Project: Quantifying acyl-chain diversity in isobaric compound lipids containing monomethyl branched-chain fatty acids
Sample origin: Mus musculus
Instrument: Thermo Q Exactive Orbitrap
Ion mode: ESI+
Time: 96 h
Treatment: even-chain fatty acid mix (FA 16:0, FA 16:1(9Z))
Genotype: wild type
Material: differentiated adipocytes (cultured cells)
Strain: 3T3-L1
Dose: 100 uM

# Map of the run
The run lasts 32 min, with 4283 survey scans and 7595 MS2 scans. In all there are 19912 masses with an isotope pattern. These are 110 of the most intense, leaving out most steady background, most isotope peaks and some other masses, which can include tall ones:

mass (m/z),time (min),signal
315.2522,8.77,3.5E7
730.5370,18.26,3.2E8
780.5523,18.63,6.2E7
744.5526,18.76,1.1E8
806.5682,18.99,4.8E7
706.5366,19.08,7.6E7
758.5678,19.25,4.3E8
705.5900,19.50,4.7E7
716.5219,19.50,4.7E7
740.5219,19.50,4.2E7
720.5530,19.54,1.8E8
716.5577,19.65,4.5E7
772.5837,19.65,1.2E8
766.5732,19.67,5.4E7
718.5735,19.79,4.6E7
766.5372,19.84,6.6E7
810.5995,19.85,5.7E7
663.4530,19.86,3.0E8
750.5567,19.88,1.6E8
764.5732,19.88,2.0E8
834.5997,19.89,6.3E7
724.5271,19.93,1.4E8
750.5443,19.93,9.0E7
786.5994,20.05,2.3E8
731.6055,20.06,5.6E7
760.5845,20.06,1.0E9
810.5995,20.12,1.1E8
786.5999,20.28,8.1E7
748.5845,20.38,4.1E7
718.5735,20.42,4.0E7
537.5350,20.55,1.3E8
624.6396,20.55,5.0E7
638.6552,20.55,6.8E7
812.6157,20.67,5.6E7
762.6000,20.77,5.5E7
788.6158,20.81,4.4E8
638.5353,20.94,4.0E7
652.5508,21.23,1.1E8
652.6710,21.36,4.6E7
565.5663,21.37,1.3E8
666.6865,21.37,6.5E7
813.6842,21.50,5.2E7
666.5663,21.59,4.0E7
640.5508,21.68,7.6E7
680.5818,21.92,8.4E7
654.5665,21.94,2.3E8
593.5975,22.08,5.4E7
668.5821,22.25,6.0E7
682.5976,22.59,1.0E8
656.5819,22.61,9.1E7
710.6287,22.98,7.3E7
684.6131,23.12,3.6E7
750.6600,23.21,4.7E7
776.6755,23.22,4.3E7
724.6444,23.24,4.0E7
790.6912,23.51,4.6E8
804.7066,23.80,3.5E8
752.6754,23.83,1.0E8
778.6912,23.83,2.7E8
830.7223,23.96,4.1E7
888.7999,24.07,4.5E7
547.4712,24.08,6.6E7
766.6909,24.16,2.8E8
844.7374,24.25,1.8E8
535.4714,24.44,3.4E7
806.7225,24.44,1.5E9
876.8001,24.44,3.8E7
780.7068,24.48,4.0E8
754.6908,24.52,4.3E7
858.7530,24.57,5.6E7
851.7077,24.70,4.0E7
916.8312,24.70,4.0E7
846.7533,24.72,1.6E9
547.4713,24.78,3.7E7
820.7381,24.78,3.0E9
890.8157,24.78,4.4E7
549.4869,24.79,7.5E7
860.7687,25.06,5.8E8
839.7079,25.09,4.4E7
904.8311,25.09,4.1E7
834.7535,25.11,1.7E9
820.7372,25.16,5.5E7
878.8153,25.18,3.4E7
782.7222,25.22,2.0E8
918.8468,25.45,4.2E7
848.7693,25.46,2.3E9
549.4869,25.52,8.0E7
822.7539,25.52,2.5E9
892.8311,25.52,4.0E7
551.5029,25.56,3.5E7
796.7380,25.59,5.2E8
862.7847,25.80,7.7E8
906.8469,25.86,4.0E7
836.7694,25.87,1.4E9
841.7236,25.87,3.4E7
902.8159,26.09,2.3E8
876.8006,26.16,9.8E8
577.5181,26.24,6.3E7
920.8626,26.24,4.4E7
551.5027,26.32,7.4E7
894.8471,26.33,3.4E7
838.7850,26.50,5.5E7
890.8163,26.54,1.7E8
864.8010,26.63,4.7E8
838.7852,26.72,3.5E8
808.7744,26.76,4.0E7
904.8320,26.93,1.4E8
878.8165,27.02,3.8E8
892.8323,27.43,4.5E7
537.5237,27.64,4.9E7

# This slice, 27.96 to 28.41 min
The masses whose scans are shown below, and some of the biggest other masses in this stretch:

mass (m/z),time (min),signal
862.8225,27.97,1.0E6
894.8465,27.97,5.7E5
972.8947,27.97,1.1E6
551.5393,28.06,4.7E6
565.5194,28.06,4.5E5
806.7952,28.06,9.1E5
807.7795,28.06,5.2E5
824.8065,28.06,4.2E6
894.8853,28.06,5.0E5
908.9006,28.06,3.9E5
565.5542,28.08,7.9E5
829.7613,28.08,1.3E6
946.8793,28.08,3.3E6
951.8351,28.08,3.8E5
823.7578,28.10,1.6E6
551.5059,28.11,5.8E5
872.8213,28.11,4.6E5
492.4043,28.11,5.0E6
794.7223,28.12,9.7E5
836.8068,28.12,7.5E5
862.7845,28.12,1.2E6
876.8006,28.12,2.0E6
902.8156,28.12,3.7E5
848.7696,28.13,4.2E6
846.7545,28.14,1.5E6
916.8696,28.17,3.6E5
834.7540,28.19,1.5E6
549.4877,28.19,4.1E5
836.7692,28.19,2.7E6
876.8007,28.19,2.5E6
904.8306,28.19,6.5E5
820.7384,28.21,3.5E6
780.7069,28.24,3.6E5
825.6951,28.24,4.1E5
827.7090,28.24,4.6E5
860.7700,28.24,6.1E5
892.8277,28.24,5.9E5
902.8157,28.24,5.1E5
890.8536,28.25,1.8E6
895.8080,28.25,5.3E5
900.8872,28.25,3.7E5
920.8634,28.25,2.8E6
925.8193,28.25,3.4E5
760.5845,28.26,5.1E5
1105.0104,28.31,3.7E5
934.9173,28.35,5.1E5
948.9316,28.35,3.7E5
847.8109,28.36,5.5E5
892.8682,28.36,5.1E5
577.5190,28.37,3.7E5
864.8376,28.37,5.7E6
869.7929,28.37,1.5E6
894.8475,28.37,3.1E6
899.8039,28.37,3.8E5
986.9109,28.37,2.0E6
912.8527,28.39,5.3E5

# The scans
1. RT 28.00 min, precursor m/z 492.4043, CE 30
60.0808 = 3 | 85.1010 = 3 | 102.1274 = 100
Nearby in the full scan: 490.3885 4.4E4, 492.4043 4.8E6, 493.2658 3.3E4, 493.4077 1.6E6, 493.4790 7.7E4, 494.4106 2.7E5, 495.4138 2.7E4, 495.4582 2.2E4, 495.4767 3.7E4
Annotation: Tentative composition C30H54NO4+.

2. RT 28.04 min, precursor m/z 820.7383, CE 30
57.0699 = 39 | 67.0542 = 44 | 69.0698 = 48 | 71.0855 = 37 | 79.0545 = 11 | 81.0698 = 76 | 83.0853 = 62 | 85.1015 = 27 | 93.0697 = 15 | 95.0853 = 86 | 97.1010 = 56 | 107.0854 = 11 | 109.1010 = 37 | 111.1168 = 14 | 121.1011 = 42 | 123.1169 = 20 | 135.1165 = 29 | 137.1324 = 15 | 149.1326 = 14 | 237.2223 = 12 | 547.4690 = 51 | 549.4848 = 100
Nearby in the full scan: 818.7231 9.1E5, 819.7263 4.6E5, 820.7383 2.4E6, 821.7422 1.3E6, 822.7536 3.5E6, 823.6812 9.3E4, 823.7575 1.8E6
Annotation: Level 3: TG 48:2 | C51H94O6 | [M+NH4]+.
Fragment ions: 57.0699 C4H9+ | 67.0542 C5H7+ | 69.0698 C5H9+ | 71.0855 C5H11+ | 79.0545 C6H7+ | 81.0698 C6H9+ | 83.0853 C6H11+ | 85.1015 C6H13+ | 93.0697 C7H9+ | 95.0853 C7H11+ | 97.1010 C7H13+ | 107.0854 C8H11+ | 109.1010 C8H13+ | 111.1168 C8H15+ | 121.1011 C9H13+ | 123.1169 C9H15+ | 135.1165 C10H15+ | 137.1324 C10H17+ | 149.1326 C11H17+ | 547.4690 C35H63O4+ | 549.4848 C35H65O4+

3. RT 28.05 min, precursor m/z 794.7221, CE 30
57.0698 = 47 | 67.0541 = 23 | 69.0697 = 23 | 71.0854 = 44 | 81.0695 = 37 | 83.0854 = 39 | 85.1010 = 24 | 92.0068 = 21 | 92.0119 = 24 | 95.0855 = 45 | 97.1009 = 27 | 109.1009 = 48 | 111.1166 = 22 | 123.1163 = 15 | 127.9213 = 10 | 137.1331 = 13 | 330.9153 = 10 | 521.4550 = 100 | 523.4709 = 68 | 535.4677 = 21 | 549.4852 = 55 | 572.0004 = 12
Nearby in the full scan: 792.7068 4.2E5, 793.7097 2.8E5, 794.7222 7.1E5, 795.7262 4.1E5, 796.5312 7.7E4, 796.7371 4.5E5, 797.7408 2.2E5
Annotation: Lipid: TG 46:1 (C49H92O6, [M+NH4]+). Only the total of carbons and double bonds is known.
Fragment ions: 57.0698 C4H9+ | 67.0541 C5H7+ | 69.0697 C5H9+ | 71.0854 C5H11+ | 81.0695 C6H9+ | 83.0854 C6H11+ | 85.1010 C6H13+ | 95.0855 C7H11+ | 97.1009 C7H13+ | 109.1009 C8H13+ | 111.1166 C8H15+ | 123.1163 C9H15+ | 137.1331 C10H17+ | 521.4550 C33H61O4+ | 523.4709 C33H63O4+ | 549.4852 C35H65O4+

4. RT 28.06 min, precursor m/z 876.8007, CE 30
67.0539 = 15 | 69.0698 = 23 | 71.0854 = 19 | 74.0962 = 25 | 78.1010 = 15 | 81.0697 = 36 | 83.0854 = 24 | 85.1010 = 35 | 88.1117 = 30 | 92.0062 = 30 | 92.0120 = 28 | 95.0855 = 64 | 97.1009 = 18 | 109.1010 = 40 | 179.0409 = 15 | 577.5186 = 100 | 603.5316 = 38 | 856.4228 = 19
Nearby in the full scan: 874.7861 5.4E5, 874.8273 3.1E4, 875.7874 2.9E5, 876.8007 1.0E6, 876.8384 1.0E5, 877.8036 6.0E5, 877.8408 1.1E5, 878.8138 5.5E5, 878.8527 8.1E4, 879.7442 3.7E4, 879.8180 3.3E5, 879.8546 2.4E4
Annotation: The ion is C55H106NO6+.
Fragment ions: 67.0539 C5H7+ | 69.0698 C5H9+ | 71.0854 C5H11+ | 81.0697 C6H9+ | 83.0854 C6H11+ | 85.1010 C6H13+ | 95.0855 C7H11+ | 97.1009 C7H13+ | 109.1010 C8H13+ | 577.5186 C37H69O4+ | 603.5316 C39H71O4+

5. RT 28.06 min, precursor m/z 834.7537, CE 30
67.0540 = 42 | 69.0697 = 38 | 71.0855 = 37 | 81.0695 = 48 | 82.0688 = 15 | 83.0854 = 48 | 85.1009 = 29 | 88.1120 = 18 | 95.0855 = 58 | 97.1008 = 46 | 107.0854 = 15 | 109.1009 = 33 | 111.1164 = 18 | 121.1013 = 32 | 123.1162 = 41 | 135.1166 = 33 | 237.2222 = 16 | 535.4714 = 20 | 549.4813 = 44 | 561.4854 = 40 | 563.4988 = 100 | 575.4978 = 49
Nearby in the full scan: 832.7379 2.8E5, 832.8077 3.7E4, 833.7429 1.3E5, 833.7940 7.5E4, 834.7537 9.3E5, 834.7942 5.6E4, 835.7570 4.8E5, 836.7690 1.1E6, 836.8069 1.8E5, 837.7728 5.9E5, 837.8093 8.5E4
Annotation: The ion is C52H100NO6+.
Fragment ions: 67.0540 C5H7+ | 69.0697 C5H9+ | 71.0855 C5H11+ | 81.0695 C6H9+ | 83.0854 C6H11+ | 85.1009 C6H13+ | 95.0855 C7H11+ | 97.1008 C7H13+ | 107.0854 C8H11+ | 109.1009 C8H13+ | 111.1164 C8H15+ | 121.1013 C9H13+ | 123.1162 C9H15+ | 135.1166 C10H15+ | 535.4714 C34H63O4+ | 561.4854 C36H65O4+

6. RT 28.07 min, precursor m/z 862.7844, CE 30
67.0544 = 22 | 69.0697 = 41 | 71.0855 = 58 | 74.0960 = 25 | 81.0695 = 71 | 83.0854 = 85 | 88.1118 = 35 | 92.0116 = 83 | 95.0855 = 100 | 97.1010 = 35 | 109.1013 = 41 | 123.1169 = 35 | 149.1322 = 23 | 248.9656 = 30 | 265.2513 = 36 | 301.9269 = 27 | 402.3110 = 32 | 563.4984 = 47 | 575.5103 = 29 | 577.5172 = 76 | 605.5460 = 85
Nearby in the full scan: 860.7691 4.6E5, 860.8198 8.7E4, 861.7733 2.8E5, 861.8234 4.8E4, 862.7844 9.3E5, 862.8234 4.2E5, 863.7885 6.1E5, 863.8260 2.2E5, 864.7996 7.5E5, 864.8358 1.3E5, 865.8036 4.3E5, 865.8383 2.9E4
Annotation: The ion is C54H104NO6+.
Fragment ions: 67.0544 C5H7+ | 69.0697 C5H9+ | 71.0855 C5H11+ | 81.0695 C6H9+ | 83.0854 C6H11+ | 95.0855 C7H11+ | 97.1010 C7H13+ | 109.1013 C8H13+ | 123.1169 C9H15+ | 149.1322 C11H17+ | 265.2513 C18H33O+ | 402.3110 C26H42O3+• | 577.5172 C37H69O4+

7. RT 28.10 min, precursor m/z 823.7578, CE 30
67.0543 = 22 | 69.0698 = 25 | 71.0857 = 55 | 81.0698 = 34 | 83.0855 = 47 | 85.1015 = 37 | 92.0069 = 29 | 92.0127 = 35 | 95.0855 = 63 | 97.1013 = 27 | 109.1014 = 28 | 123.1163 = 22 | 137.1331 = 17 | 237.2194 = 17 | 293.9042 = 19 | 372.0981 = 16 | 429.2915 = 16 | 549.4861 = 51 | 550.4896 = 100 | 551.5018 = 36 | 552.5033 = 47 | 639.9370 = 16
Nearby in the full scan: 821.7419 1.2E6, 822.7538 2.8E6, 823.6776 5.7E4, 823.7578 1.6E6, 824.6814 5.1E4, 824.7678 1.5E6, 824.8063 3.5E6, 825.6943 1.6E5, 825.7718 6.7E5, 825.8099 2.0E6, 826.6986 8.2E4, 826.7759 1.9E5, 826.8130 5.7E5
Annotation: The ion is C51H100NO6+. What was isolated is the M+1 isotope of that ion.

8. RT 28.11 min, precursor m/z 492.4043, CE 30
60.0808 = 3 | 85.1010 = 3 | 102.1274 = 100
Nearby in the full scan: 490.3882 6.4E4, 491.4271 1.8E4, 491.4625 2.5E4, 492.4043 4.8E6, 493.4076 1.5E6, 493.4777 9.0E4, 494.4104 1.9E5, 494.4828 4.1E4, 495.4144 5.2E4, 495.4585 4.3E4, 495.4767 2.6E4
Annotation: Tentative composition C30H54NO4+.

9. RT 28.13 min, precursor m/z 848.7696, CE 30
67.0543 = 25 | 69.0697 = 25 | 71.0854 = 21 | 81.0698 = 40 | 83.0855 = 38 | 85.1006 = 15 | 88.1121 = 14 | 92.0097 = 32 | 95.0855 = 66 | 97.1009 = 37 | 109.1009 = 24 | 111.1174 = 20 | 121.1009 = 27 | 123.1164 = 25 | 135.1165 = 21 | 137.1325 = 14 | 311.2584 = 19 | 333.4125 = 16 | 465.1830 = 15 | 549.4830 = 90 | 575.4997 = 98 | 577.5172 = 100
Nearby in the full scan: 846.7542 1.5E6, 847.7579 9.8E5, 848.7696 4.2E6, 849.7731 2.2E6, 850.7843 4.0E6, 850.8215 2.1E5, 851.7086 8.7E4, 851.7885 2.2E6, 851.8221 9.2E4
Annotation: The ion is C53H102NO6+. Likely class: Glycerolipids.
Fragment ions: 67.0543 C5H7+ | 69.0697 C5H9+ | 71.0854 C5H11+ | 81.0698 C6H9+ | 83.0855 C6H11+ | 85.1006 C6H13+ | 95.0855 C7H11+ | 97.1009 C7H13+ | 109.1009 C8H13+ | 111.1174 C8H15+ | 121.1009 C9H13+ | 123.1164 C9H15+ | 135.1165 C10H15+ | 137.1325 C10H17+ | 575.4997 C37H67O4+ | 577.5172 C37H69O4+

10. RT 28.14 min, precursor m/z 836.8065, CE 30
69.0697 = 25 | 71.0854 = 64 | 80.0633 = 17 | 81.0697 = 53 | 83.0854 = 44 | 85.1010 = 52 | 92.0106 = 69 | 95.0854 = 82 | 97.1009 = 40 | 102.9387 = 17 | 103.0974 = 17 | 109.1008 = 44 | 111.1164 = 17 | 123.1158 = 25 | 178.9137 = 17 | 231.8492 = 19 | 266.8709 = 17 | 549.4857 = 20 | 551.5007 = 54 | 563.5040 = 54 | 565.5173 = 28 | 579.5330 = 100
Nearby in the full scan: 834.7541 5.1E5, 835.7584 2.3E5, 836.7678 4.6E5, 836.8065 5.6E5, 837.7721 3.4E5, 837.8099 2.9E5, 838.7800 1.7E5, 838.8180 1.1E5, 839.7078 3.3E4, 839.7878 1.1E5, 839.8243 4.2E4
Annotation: Ion C53H106NO5+, likely [M+NH4]+ of C53H102O5; structure open.
Fragment ions: 69.0697 C5H9+ | 71.0854 C5H11+ | 81.0697 C6H9+ | 83.0854 C6H11+ | 85.1010 C6H13+ | 95.0854 C7H11+ | 97.1009 C7H13+ | 109.1008 C8H13+ | 111.1164 C8H15+ | 123.1158 C9H15+ | 551.5007 C35H67O4+ | 565.5173 C36H69O4+ | 579.5330 C37H71O4+

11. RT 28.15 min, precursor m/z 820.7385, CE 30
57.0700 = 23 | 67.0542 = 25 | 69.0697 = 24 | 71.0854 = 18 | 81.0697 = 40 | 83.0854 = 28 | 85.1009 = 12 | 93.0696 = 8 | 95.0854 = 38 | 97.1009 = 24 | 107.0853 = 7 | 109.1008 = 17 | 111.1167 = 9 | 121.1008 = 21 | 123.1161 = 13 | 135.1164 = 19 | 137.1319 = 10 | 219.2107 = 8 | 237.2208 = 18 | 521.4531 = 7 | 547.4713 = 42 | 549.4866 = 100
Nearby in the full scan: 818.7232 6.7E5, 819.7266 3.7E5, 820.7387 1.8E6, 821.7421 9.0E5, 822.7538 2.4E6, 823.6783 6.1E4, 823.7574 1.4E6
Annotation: Lipid: TG 48:2 (C51H94O6, [M+NH4]+).
Fragment ions: 57.0700 C4H9+ | 67.0542 C5H7+ | 69.0697 C5H9+ | 71.0854 C5H11+ | 81.0697 C6H9+ | 83.0854 C6H11+ | 85.1009 C6H13+ | 93.0696 C7H9+ | 95.0854 C7H11+ | 97.1009 C7H13+ | 107.0853 C8H11+ | 109.1008 C8H13+ | 111.1167 C8H15+ | 121.1008 C9H13+ | 123.1161 C9H15+ | 135.1164 C10H15+ | 137.1319 C10H17+ | 219.2107 C16H27+ | 237.2208 C16H29O+ | 521.4531 C33H61O4+ | 547.4713 C35H63O4+ | 549.4866 C35H65O4+

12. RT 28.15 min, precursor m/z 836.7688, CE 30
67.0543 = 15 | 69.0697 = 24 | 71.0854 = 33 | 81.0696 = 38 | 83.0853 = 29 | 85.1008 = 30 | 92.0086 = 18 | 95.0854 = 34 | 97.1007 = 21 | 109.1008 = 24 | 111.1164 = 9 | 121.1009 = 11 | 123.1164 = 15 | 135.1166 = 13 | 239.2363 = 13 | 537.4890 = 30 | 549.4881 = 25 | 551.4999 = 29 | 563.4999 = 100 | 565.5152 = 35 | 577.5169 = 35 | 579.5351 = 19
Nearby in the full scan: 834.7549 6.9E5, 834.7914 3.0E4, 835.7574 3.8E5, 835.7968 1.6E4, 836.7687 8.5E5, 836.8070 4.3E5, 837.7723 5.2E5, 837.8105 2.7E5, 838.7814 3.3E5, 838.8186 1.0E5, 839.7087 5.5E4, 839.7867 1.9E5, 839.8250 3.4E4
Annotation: Lipid: TG 49:1 (C52H98O6, [M+NH4]+). Sum composition; the individual chains are not resolved.
Fragment ions: 67.0543 C5H7+ | 69.0697 C5H9+ | 71.0854 C5H11+ | 81.0696 C6H9+ | 83.0853 C6H11+ | 85.1008 C6H13+ | 95.0854 C7H11+ | 97.1007 C7H13+ | 109.1008 C8H13+ | 111.1164 C8H15+ | 121.1009 C9H13+ | 123.1164 C9H15+ | 135.1166 C10H15+ | 239.2363 C16H31O+ | 549.4881 C35H65O4+ | 551.4999 C35H67O4+ | 563.4999 C36H67O4+ | 577.5169 C37H69O4+ | 579.5351 C37H71O4+

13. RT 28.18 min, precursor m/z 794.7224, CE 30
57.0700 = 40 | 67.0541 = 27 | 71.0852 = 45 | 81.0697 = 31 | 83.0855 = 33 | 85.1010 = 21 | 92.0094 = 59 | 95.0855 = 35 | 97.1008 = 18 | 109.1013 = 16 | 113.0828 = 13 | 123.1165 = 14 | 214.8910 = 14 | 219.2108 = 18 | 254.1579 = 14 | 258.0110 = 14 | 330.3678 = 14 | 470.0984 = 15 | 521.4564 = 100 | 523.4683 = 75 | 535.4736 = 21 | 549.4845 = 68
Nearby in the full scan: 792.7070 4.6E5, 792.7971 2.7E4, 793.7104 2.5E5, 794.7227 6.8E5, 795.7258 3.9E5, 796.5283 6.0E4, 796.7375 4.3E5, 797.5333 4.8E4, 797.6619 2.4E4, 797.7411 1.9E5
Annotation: Lipid: TG 46:1 (C49H92O6, [M+NH4]+). Only the total of carbons and double bonds is known.
Fragment ions: 57.0700 C4H9+ | 67.0541 C5H7+ | 71.0852 C5H11+ | 81.0697 C6H9+ | 83.0855 C6H11+ | 85.1010 C6H13+ | 95.0855 C7H11+ | 97.1008 C7H13+ | 109.1013 C8H13+ | 123.1165 C9H15+ | 219.2108 C16H27+ | 521.4564 C33H61O4+ | 549.4845 C35H65O4+

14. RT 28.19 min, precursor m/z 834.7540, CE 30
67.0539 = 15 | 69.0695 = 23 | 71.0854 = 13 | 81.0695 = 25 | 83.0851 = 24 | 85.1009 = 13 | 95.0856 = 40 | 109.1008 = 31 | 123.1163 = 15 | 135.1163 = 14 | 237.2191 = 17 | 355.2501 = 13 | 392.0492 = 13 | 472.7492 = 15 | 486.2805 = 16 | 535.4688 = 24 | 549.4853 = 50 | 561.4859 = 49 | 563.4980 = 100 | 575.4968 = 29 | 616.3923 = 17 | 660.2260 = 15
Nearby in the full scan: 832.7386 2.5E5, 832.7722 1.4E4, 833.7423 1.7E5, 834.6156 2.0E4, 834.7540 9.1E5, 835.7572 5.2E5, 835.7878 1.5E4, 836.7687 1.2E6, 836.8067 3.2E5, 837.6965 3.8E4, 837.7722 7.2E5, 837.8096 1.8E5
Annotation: Level 3: TG 49:2 | C52H96O6 | [M+NH4]+.
Fragment ions: 67.0539 C5H7+ | 69.0695 C5H9+ | 71.0854 C5H11+ | 81.0695 C6H9+ | 83.0851 C6H11+ | 85.1009 C6H13+ | 95.0856 C7H11+ | 109.1008 C8H13+ | 123.1163 C9H15+ | 135.1163 C10H15+ | 355.2501 C23H33NO2+• | 535.4688 C34H63O4+ | 549.4853 C35H65O4+ | 561.4859 C36H65O4+

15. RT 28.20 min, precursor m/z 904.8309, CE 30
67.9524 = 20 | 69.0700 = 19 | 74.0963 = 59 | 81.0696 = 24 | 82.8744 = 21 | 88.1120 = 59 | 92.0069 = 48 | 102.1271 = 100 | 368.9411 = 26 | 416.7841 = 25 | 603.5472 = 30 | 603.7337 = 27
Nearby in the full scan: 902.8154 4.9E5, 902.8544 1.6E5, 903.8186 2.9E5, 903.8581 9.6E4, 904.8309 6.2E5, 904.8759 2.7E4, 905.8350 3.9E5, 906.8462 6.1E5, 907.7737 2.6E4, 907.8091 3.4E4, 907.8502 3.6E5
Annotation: Tentative composition C57H110NO6+.
Fragment ions: 69.0700 C5H9+ | 81.0696 C6H9+

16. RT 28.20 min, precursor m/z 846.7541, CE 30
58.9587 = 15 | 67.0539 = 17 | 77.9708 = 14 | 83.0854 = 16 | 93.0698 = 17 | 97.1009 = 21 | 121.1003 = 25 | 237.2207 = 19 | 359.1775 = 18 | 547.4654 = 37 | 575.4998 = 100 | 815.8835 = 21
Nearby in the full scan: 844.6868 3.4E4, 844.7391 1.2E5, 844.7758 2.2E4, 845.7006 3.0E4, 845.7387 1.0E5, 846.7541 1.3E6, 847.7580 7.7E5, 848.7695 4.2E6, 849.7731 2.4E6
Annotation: Ion C53H100NO6+, likely [M+NH4]+ of C53H96O6; structure open. Likely class: Glycerolipids.
Fragment ions: 67.0539 C5H7+ | 83.0854 C6H11+ | 93.0698 C7H9+ | 97.1009 C7H13+ | 121.1003 C9H13+ | 237.2207 C16H29O+ | 575.4998 C37H67O4+

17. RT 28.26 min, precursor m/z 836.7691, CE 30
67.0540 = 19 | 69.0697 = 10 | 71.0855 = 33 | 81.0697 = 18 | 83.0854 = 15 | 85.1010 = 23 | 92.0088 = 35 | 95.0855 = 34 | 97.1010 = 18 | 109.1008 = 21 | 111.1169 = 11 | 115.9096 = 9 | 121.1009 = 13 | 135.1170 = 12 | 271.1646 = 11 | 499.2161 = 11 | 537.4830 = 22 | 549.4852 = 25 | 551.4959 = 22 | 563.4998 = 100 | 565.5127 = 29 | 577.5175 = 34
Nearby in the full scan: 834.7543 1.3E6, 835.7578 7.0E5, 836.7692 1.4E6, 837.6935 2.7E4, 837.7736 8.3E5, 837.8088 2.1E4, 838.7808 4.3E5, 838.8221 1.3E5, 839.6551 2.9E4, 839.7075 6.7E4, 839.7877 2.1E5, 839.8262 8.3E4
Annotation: triacylglycerol; TG 49:1; C52H98O6; [M+NH4]+. Only the total of carbons and double bonds is known.
Fragment ions: 67.0540 C5H7+ | 69.0697 C5H9+ | 71.0855 C5H11+ | 81.0697 C6H9+ | 83.0854 C6H11+ | 85.1010 C6H13+ | 95.0855 C7H11+ | 97.1010 C7H13+ | 109.1008 C8H13+ | 111.1169 C8H15+ | 121.1009 C9H13+ | 135.1170 C10H15+ | 549.4852 C35H65O4+ | 563.4998 C36H67O4+ | 577.5175 C37H69O4+

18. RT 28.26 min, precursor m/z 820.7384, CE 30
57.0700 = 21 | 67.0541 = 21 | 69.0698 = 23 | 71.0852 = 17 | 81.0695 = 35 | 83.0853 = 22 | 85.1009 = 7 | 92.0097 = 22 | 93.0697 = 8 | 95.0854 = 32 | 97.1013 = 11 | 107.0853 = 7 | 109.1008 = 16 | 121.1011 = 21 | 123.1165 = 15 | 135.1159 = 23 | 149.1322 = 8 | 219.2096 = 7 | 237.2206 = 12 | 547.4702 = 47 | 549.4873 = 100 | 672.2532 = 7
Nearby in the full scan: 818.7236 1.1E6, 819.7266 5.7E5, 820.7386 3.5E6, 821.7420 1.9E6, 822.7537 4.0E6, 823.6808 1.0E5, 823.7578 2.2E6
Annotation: Level 3: TG 48:2 | C51H94O6 | [M+NH4]+.
Fragment ions: 57.0700 C4H9+ | 67.0541 C5H7+ | 69.0698 C5H9+ | 71.0852 C5H11+ | 81.0695 C6H9+ | 83.0853 C6H11+ | 85.1009 C6H13+ | 93.0697 C7H9+ | 95.0854 C7H11+ | 97.1013 C7H13+ | 107.0853 C8H11+ | 109.1008 C8H13+ | 121.1011 C9H13+ | 123.1165 C9H15+ | 135.1159 C10H15+ | 149.1322 C11H17+ | 219.2096 C16H27+ | 237.2206 C16H29O+ | 547.4702 C35H63O4+ | 549.4873 C35H65O4+

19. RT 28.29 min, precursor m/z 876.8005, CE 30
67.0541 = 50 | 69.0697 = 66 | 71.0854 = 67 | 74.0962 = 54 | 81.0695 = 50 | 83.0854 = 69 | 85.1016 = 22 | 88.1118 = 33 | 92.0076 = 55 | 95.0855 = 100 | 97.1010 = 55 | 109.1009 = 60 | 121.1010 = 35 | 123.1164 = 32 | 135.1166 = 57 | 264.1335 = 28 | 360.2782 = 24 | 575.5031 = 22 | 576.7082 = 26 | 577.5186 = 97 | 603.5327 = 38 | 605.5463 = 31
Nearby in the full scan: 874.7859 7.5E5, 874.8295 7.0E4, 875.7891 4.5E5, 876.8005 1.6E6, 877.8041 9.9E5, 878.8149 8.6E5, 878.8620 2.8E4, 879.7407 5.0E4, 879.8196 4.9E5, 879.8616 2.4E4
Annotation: The ion is C55H106NO6+.
Fragment ions: 67.0541 C5H7+ | 69.0697 C5H9+ | 71.0854 C5H11+ | 81.0695 C6H9+ | 83.0854 C6H11+ | 85.1016 C6H13+ | 95.0855 C7H11+ | 97.1010 C7H13+ | 109.1009 C8H13+ | 121.1010 C9H13+ | 123.1164 C9H15+ | 135.1166 C10H15+ | 575.5031 C37H67O4+ | 577.5186 C37H69O4+ | 603.5327 C39H71O4+

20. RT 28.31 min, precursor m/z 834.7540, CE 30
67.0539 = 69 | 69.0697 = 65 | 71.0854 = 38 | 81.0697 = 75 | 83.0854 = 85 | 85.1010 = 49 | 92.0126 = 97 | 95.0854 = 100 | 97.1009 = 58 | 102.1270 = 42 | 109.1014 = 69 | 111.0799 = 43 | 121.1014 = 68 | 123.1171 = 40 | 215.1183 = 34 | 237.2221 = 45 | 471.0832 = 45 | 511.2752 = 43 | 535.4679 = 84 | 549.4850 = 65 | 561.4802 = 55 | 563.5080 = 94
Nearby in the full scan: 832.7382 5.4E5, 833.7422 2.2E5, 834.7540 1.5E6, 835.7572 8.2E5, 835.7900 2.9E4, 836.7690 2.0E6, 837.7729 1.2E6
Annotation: The ion is C52H100NO6+.
Fragment ions: 67.0539 C5H7+ | 69.0697 C5H9+ | 71.0854 C5H11+ | 81.0697 C6H9+ | 83.0854 C6H11+ | 85.1010 C6H13+ | 95.0854 C7H11+ | 97.1009 C7H13+ | 109.1014 C8H13+ | 111.0799 C7H11O+ | 121.1014 C9H13+ | 123.1171 C9H15+ | 549.4850 C35H65O4+

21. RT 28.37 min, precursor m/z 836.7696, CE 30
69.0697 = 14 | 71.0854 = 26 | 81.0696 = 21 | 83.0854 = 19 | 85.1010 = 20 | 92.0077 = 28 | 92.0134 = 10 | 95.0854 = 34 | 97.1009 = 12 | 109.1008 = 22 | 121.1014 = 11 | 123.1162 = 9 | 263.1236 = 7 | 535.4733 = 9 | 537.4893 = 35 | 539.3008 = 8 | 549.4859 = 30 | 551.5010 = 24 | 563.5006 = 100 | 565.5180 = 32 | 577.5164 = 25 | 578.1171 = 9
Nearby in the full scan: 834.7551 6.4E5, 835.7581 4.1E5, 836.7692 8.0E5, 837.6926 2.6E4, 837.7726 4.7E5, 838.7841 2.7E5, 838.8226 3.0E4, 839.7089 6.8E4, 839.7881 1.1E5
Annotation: Lipid: TG 49:1 (C52H98O6, [M+NH4]+).
Fragment ions: 69.0697 C5H9+ | 71.0854 C5H11+ | 81.0696 C6H9+ | 83.0854 C6H11+ | 85.1010 C6H13+ | 95.0854 C7H11+ | 97.1009 C7H13+ | 109.1008 C8H13+ | 121.1014 C9H13+ | 123.1162 C9H15+ | 549.4859 C35H65O4+ | 551.5010 C35H67O4+ | 563.5006 C36H67O4+ | 565.5180 C36H69O4+ | 577.5164 C37H69O4+

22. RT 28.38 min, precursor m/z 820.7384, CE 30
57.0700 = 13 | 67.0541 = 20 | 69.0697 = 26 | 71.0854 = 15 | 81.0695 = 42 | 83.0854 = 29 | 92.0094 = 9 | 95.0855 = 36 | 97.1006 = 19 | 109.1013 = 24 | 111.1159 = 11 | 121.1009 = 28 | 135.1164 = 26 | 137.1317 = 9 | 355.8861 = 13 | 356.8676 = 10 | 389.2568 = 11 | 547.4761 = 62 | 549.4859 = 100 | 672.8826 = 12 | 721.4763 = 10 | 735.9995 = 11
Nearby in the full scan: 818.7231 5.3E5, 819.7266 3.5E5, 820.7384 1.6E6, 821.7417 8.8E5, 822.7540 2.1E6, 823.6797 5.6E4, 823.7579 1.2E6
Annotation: Ion C51H98NO6+, likely [M+NH4]+ of C51H94O6; structure open. Likely class: Glycerolipids.
Fragment ions: 57.0700 C4H9+ | 67.0541 C5H7+ | 69.0697 C5H9+ | 71.0854 C5H11+ | 81.0695 C6H9+ | 83.0854 C6H11+ | 95.0855 C7H11+ | 97.1006 C7H13+ | 109.1013 C8H13+ | 111.1159 C8H15+ | 121.1009 C9H13+ | 135.1164 C10H15+ | 137.1317 C10H17+ | 549.4859 C35H65O4+

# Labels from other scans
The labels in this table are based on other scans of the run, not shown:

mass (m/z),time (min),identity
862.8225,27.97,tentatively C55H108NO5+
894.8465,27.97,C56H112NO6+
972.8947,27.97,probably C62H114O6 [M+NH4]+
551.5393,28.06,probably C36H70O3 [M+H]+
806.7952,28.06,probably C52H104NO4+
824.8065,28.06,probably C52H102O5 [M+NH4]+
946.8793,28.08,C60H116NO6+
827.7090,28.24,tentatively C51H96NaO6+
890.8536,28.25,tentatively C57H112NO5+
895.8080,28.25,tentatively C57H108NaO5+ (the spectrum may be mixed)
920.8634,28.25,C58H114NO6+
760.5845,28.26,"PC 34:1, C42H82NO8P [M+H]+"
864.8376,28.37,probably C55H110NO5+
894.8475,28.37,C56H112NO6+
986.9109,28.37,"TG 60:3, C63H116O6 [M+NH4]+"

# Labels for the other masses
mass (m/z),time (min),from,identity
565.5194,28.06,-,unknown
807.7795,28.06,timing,probably [M+H]+ of the molecule that gives 824.8065 (C52H102O5)
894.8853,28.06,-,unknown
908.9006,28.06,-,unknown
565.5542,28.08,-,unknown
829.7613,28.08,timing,probably [M+Na]+ of the molecule that gives 824.8065 (C52H102O5)
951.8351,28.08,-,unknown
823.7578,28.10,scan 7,perhaps an isotope peak of C51H100NO6+
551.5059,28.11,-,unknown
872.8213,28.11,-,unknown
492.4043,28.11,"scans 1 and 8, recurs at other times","tentatively C30H54NO4+ (perhaps background, or a peak's tail)"
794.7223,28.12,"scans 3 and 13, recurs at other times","TG 46:1, C49H92O6 [M+NH4]+ (perhaps background, or a peak's tail)"
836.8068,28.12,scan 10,probably C53H102O5 [M+NH4]+
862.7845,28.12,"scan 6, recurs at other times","C54H104NO6+ (perhaps background, or a peak's tail)"
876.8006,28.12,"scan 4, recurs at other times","C55H106NO6+ (perhaps background, or a peak's tail)"
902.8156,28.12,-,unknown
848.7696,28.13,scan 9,C53H102NO6+
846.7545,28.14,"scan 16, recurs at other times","probably C53H96O6 [M+NH4]+ (perhaps background, or a peak's tail)"
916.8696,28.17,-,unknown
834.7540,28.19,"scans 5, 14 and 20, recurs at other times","TG 49:2, C52H96O6 [M+NH4]+ (perhaps background, or a peak's tail)"
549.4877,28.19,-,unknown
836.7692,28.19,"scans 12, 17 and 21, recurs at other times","TG 49:1, C52H98O6 [M+NH4]+ (perhaps background, or a peak's tail)"
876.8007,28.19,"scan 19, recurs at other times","C55H106NO6+ (perhaps background, or a peak's tail)"
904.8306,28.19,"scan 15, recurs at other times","tentatively C57H110NO6+ (perhaps background, or a peak's tail)"
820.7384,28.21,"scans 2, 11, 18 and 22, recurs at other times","TG 48:2, C51H94O6 [M+NH4]+ (perhaps background, or a peak's tail)"
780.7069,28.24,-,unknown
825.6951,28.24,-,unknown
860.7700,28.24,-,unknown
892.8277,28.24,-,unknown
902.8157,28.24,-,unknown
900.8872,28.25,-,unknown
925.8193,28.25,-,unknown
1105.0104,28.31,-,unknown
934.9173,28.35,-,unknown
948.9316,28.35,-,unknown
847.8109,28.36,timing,probably [M+H]+ of the molecule that gives 864.8376 (C55H106O5)
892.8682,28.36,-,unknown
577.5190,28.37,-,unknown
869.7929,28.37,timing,probably [M+Na]+ of the molecule that gives 864.8376 (C55H106O5)
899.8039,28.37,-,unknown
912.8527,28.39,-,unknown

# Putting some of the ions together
- At 28.06 min, 3 masses probably come from one molecule, C52H102O5: 824.8065 [M+NH4]+, 807.7795 [M+H]+ and 829.7613 [M+Na]+.
- At 28.37 min, 3 masses probably come from one molecule, C55H106O5: 864.8376 [M+NH4]+, 847.8109 [M+H]+ and 869.7929 [M+Na]+.